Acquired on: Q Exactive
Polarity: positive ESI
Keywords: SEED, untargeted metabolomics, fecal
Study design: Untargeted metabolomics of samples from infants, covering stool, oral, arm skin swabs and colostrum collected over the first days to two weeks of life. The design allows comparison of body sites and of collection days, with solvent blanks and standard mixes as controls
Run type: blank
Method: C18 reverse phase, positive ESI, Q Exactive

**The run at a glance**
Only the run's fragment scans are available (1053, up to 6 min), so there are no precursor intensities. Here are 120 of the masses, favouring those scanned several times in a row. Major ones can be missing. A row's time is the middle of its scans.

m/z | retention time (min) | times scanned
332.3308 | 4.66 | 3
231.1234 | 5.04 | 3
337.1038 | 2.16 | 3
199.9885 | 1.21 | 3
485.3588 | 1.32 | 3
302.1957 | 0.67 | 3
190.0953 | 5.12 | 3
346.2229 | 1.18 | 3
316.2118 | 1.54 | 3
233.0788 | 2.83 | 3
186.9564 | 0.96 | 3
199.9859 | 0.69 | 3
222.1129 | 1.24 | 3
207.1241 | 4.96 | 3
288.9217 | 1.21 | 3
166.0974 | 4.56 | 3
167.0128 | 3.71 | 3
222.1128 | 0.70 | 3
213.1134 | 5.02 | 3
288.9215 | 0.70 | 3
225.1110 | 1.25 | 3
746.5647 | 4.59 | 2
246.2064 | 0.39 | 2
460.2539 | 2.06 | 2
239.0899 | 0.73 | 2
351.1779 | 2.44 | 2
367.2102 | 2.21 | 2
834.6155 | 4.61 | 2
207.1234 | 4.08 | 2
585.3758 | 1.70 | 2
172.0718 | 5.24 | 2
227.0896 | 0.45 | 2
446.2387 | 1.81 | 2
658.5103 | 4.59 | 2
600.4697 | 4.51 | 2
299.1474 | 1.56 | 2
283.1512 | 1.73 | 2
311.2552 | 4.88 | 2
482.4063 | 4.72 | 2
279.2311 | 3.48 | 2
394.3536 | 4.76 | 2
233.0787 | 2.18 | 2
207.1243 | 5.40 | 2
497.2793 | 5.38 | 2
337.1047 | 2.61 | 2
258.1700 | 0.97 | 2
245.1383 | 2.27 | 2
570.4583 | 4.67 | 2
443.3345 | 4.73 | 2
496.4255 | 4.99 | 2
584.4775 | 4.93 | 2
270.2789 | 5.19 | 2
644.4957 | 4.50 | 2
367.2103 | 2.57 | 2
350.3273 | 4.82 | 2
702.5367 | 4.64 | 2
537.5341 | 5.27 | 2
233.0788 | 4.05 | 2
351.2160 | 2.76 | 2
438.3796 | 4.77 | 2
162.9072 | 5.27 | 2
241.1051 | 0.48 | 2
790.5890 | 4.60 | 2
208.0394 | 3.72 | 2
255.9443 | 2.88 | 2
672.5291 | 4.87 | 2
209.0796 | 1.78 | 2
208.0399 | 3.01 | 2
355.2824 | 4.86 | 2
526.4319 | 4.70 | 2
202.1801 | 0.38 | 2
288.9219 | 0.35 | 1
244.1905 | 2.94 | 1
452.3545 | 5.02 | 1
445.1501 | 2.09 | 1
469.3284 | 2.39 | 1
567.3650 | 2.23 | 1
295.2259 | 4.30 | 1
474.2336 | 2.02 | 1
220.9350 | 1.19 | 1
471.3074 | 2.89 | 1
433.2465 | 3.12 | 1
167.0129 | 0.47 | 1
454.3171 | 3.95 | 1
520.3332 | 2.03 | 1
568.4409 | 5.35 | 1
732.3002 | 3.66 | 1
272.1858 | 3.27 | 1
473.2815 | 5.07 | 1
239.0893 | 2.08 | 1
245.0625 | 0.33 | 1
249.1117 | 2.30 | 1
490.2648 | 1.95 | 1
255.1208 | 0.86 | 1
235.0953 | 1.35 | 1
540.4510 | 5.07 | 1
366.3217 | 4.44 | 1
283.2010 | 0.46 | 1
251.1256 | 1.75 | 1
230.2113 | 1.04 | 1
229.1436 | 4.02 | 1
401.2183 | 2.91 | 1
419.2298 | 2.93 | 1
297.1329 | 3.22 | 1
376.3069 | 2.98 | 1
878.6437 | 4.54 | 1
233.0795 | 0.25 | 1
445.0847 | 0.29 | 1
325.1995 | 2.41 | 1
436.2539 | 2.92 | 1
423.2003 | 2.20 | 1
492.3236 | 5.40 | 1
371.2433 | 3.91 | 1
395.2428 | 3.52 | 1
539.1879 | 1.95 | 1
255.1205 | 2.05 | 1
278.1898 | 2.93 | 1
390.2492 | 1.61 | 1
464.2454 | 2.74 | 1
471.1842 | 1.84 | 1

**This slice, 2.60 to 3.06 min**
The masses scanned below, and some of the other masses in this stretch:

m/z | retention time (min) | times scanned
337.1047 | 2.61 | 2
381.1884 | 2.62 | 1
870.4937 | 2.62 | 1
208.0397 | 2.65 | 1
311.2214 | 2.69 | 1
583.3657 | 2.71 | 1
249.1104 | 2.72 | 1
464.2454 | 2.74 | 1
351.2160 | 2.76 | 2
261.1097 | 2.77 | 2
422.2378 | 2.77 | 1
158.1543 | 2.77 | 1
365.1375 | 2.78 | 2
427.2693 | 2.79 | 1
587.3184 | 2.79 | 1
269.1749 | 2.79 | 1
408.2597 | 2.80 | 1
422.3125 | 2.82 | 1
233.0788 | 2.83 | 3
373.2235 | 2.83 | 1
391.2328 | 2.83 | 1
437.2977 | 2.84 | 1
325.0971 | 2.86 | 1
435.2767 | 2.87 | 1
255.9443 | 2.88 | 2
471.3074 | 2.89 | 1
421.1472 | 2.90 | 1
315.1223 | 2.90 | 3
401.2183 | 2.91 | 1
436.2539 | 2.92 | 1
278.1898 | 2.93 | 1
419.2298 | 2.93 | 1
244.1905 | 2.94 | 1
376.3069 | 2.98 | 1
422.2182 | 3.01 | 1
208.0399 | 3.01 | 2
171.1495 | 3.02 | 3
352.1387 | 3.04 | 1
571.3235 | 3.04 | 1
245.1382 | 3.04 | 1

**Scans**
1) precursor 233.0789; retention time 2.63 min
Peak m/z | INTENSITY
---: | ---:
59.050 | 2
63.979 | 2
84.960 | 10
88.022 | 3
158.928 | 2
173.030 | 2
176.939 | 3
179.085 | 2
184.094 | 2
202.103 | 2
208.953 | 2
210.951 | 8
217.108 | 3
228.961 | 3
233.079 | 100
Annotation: Reads as inorganic or metal-containing ion. A better scan would help confirm this.

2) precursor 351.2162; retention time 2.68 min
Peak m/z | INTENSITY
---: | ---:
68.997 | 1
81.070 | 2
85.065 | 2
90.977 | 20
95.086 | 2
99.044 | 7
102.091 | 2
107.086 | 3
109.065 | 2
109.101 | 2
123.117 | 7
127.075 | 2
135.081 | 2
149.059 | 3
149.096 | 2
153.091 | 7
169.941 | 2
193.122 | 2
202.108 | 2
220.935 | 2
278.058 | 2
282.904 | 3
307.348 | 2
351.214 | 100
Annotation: Best ion formula, uncertain: C20H31O5+.
Candidates for C20H30O5 [M+H]+, with the chance of each:
- CC(C)=CCCC1(C)OC1COC(=O)C12CCC(C)(C(=O)O1)C2(C)C 16%
- something else 84%
Fragment ions:
- m/z 68.997 C3HO2+
- m/z 81.070 C6H9+
- m/z 85.065 C5H9O+
- m/z 95.086 C7H11+
- m/z 99.044 C5H7O2+
- m/z 107.086 C8H11+
- m/z 109.065 C7H9O+
- m/z 109.101 C8H13+
- m/z 123.117 C9H15+
- m/z 127.075 C7H11O2+
- m/z 135.081 C9H11O+
- m/z 149.059 C9H9O2+
- m/z 149.096 C10H13O+
- m/z 153.091 C9H13O2+
- m/z 193.122 C12H17O2+
- m/z 351.214 precursor

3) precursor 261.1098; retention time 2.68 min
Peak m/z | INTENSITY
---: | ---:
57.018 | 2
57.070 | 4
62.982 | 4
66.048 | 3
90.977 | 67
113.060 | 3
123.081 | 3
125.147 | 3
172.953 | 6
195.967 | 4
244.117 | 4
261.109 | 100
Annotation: Reads as inorganic or metal-containing ion.

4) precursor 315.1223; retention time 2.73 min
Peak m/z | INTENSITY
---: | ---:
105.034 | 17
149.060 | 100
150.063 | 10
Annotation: Likely Diethylene glycol dibenzoate, O=C(OCCOCCOC(=O)c1ccccc1)c1ccccc1 (C18H18O5, [M+H]+).
Candidates for C18H18O5 [M+H]+, with the chance of each:
- Diethylene glycol dibenzoate, O=C(OCCOCCOC(=O)c1ccccc1)c1ccccc1 84%
- something else 16%
Fragment ions:
- m/z 105.034 C7H5O+ benzoyl
- m/z 149.060 C9H9O2+ (*CCOC(=O)c1ccccc1)

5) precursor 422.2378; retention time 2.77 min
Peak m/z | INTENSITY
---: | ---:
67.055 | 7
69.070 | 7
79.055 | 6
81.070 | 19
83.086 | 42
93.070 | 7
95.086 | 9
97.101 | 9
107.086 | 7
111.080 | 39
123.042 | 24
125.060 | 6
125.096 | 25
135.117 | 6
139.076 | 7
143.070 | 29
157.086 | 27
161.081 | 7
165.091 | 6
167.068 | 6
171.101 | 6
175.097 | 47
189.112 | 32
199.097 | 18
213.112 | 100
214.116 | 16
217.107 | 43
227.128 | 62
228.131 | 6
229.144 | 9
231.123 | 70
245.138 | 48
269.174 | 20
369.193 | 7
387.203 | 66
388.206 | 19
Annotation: Best ion formula, uncertain: C19H36NO9+.
Fragment ions:
- m/z 67.055 C5H7+
- m/z 69.070 C5H9+
- m/z 79.055 C6H7+
- m/z 81.070 C6H9+
- m/z 83.086 C6H11+
- m/z 93.070 C7H9+
- m/z 95.086 C7H11+
- m/z 97.101 C7H13+
- m/z 107.086 C8H11+
- m/z 111.080 C7H11O+
- m/z 125.060 C7H9O2+
- m/z 125.096 C8H13O+
- m/z 135.117 C10H15+
- m/z 139.076 C8H11O2+
- m/z 143.070 C7H11O3+
- m/z 157.086 C8H13O3+
- m/z 161.081 C7H13O4+
- m/z 165.091 C10H13O2+
- m/z 171.101 C9H15O3+
- m/z 175.097 C8H15O4+
- m/z 189.112 C9H17O4+
- m/z 199.097 C10H15O4+
- m/z 213.112 C11H17O4+
- m/z 217.107 C10H17O5+
- m/z 227.128 C12H19O4+
- m/z 229.144 C12H21O4+
- m/z 231.123 C11H19O5+
- m/z 245.138 C12H21O5+
- m/z 269.174 C15H25O4+
- m/z 369.193 C19H29O7+ (loss of 2 H2O + NH3)
- m/z 387.203 C19H31O8+ (loss of H2O + NH3)

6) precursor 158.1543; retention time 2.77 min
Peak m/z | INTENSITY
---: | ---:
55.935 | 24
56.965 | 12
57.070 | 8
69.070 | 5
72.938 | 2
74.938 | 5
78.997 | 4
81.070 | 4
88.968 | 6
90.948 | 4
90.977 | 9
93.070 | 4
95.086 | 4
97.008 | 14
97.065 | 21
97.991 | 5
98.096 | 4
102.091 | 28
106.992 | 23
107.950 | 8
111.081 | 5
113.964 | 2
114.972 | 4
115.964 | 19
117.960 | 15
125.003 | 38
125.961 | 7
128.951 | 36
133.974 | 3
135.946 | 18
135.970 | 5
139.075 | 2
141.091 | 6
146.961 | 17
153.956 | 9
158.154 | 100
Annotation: Best ion formula, uncertain: C9H20NO+. Much of the strong signal is not assigned to this ion.

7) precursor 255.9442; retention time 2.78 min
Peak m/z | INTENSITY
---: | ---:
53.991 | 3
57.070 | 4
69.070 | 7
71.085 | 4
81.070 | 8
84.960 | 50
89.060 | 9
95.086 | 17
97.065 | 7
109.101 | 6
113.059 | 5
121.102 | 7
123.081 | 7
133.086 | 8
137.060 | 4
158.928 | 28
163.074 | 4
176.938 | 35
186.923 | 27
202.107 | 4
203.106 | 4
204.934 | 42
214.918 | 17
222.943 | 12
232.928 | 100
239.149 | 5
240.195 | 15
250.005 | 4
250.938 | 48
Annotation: Reads as inorganic or metal-containing ion.

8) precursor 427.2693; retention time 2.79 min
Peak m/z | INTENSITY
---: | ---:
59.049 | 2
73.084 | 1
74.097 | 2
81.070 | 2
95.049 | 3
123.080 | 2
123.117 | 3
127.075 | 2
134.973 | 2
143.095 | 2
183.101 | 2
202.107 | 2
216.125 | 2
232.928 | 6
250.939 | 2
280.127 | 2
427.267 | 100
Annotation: Best ion formula, uncertain: C21H40NaO7+. Another ion of the same compound would help confirm this.

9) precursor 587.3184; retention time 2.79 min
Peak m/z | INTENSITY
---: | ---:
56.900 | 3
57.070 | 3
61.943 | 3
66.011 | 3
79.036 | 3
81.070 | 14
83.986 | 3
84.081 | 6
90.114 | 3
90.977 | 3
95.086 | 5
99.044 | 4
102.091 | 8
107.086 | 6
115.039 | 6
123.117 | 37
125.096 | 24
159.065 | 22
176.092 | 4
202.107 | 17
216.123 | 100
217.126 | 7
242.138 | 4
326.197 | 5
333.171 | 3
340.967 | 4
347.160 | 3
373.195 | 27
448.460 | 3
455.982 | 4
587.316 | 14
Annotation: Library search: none. Candidate ion formulas, none certain: C28H47N2O11+ 0.16. By mass alone: 125.096 C8H13O+, 123.117 C9H15+, 115.039 C5H7O3+, 107.086 C8H11+, 84.081 C5H10N+, 81.070 C6H9+.

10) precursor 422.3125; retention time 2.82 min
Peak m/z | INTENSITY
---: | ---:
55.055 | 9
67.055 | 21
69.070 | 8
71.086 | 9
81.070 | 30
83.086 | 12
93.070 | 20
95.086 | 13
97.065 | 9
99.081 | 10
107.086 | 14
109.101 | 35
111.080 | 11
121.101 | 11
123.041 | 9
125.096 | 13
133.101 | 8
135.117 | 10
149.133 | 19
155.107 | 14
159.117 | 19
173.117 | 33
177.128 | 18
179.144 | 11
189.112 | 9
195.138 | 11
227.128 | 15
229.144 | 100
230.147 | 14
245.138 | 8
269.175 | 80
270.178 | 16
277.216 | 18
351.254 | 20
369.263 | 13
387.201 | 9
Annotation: Likely the lipid MG 18:1;O3 (C21H40O7, [M+NH4]+).
Fragment ions:
- m/z 55.055 C4H7+
- m/z 67.055 C5H7+
- m/z 69.070 C5H9+
- m/z 71.086 C5H11+
- m/z 81.070 C6H9+
- m/z 83.086 C6H11+
- m/z 93.070 C7H9+
- m/z 95.086 C7H11+
- m/z 97.065 C6H9O+
- m/z 99.081 C6H11O+
- m/z 107.086 C8H11+
- m/z 109.101 C8H13+
- m/z 111.080 C7H11O+
- m/z 121.101 C9H13+
- m/z 125.096 C8H13O+
- m/z 133.101 C10H13+
- m/z 135.117 C10H15+
- m/z 149.133 C11H17+
- m/z 155.107 C9H15O2+
- m/z 159.117 C12H15+
- m/z 173.117 C9H17O3+
- m/z 177.128 C12H17O+
- m/z 179.144 C12H19O+
- m/z 189.112 C9H17O4+
- m/z 195.138 C12H19O2+
- m/z 227.128 C12H19O4+
- m/z 229.144 C12H21O4+
- m/z 277.216 C18H29O2+
- m/z 351.254 C21H35O4+
- m/z 369.263 C21H37O5+ (loss of 2 H2O + NH3)

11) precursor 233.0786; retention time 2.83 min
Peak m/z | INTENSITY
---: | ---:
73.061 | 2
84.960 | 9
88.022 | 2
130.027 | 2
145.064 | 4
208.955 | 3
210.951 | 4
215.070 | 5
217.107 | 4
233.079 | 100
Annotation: Reads as inorganic or metal-containing ion. A better scan would help confirm this.

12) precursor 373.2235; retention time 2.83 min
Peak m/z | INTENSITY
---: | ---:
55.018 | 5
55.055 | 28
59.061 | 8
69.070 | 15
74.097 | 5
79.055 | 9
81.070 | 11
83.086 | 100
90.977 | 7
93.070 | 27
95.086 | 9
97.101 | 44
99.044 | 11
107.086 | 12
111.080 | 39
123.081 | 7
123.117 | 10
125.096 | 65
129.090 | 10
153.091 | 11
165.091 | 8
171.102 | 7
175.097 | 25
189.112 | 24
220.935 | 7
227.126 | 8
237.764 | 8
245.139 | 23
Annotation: Best ion formula, uncertain: C19H33O7+.
Fragment ions:
- m/z 55.018 C3H3O+
- m/z 55.055 C4H7+
- m/z 69.070 C5H9+
- m/z 79.055 C6H7+
- m/z 81.070 C6H9+
- m/z 83.086 C6H11+
- m/z 93.070 C7H9+
- m/z 95.086 C7H11+
- m/z 97.101 C7H13+
- m/z 99.044 C5H7O2+
- m/z 107.086 C8H11+
- m/z 111.080 C7H11O+
- m/z 123.081 C8H11O+
- m/z 123.117 C9H15+
- m/z 125.096 C8H13O+
- m/z 129.090 C7H13O2+
- m/z 153.091 C9H13O2+
- m/z 165.091 C10H13O2+
- m/z 171.102 C9H15O3+
- m/z 175.097 C8H15O4+
- m/z 189.112 C9H17O4+
- m/z 245.139 C12H21O5+

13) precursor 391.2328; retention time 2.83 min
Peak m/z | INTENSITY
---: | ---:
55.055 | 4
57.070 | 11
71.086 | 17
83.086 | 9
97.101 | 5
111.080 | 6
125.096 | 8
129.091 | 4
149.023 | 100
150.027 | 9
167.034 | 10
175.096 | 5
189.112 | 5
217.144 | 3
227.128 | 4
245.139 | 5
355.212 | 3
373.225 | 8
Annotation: Best ion formula, uncertain: C19H35O8+.
Fragment ions:
- m/z 57.070 C4H9+
- m/z 71.086 C5H11+
- m/z 83.086 C6H11+
- m/z 97.101 C7H13+
- m/z 111.080 C7H11O+
- m/z 125.096 C8H13O+
- m/z 149.023 C8H5O3+
- m/z 167.034 C8H7O4+
- m/z 175.096 C8H15O4+
- m/z 189.112 C9H17O4+
- m/z 227.128 C12H19O4+
- m/z 245.139 C12H21O5+

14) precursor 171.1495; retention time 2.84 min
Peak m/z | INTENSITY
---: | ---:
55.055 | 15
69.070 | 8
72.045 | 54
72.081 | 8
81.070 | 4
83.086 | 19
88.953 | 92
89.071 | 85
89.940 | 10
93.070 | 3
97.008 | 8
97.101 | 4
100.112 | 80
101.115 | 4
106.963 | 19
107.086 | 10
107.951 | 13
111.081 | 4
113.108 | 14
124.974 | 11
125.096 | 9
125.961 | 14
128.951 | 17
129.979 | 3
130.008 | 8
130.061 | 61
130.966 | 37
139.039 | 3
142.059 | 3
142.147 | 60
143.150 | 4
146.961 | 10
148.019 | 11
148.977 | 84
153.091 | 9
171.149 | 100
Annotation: Likely formula C9H18N2O ([M+H]+, ion C9H19N2O+).

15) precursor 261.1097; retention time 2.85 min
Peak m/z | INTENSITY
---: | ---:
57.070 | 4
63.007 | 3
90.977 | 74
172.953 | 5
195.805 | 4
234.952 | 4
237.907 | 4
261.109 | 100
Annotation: The ion is C13H18NaO4+. Another ion of the same compound would help confirm this.

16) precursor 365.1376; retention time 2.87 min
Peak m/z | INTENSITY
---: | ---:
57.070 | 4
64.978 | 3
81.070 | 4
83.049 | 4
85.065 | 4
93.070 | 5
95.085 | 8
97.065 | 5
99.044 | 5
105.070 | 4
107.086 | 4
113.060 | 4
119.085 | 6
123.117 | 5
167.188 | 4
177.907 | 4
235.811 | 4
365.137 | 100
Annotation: Best ion formula, uncertain: C20H22NaO5+. A better scan would help confirm this.
Fragment ions:
- m/z 57.070 C4H9+
- m/z 81.070 C6H9+
- m/z 83.049 C5H7O+
- m/z 85.065 C5H9O+
- m/z 93.070 C7H9+
- m/z 95.085 C7H11+
- m/z 97.065 C6H9O+
- m/z 99.044 C5H7O2+
- m/z 105.070 C8H9+
- m/z 107.086 C8H11+
- m/z 113.060 C6H9O2+
- m/z 119.085 C9H11+
- m/z 123.117 C9H15+
- m/z 365.137 precursor

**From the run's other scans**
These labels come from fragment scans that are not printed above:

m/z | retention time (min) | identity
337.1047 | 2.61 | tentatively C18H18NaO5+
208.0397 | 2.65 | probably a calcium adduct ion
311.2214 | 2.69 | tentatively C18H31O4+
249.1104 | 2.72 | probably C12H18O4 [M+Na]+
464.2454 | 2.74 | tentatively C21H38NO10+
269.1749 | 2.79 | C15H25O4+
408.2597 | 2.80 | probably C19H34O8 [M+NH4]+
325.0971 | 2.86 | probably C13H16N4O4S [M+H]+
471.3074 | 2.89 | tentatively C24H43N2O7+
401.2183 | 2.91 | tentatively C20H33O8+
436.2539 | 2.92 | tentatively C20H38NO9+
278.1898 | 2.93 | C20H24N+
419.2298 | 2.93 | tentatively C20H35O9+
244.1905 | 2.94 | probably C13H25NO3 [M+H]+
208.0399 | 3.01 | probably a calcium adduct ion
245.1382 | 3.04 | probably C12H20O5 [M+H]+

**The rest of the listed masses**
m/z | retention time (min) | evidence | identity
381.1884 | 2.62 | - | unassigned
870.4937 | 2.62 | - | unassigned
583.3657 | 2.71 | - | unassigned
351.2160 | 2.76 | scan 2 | tentatively C20H31O5+
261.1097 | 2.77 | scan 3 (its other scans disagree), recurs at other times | probably an inorganic or metal-containing ion (perhaps background, or a peak's tail)
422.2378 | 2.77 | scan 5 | tentatively C19H36NO9+
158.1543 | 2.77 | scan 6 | tentatively C9H20NO+ (the spectrum may be mixed)
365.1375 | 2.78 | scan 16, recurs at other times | tentatively C20H22NaO5+ (perhaps background, or a peak's tail)
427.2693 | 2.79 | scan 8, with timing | probably [M+Na]+ of the molecule that gives 422.3125 (likely MG 18:1;O3)
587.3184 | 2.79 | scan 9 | unassigned
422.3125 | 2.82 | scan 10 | likely MG 18:1;O3, C21H40O7 [M+NH4]+
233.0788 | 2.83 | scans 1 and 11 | probably an inorganic or metal-containing ion
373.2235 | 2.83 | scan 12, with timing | probably [M+H-H2O]+ of the molecule that gives 408.2597 (C19H34O8)
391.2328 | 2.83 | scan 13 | tentatively C19H35O8+
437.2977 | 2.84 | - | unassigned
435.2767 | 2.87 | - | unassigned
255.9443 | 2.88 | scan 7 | probably an inorganic or metal-containing ion
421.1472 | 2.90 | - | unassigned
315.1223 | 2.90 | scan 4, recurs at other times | likely Diethylene glycol dibenzoate, C18H18O5 [M+H]+, usually a lab contaminant (perhaps background, or a peak's tail)
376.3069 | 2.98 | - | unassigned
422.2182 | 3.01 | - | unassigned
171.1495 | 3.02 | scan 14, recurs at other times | probably C9H18N2O [M+H]+ (perhaps background, or a peak's tail)
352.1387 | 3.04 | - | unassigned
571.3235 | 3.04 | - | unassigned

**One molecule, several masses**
- At 2.80 min, 2 masses probably come from one molecule, C19H34O8: 408.2597 [M+NH4]+ and 373.2235 [M+H-H2O]+.
- At 2.82 min, 2 masses probably come from one molecule, likely MG 18:1;O3 (C21H40O7): 422.3125 [M+NH4]+ and 427.2693 [M+Na]+.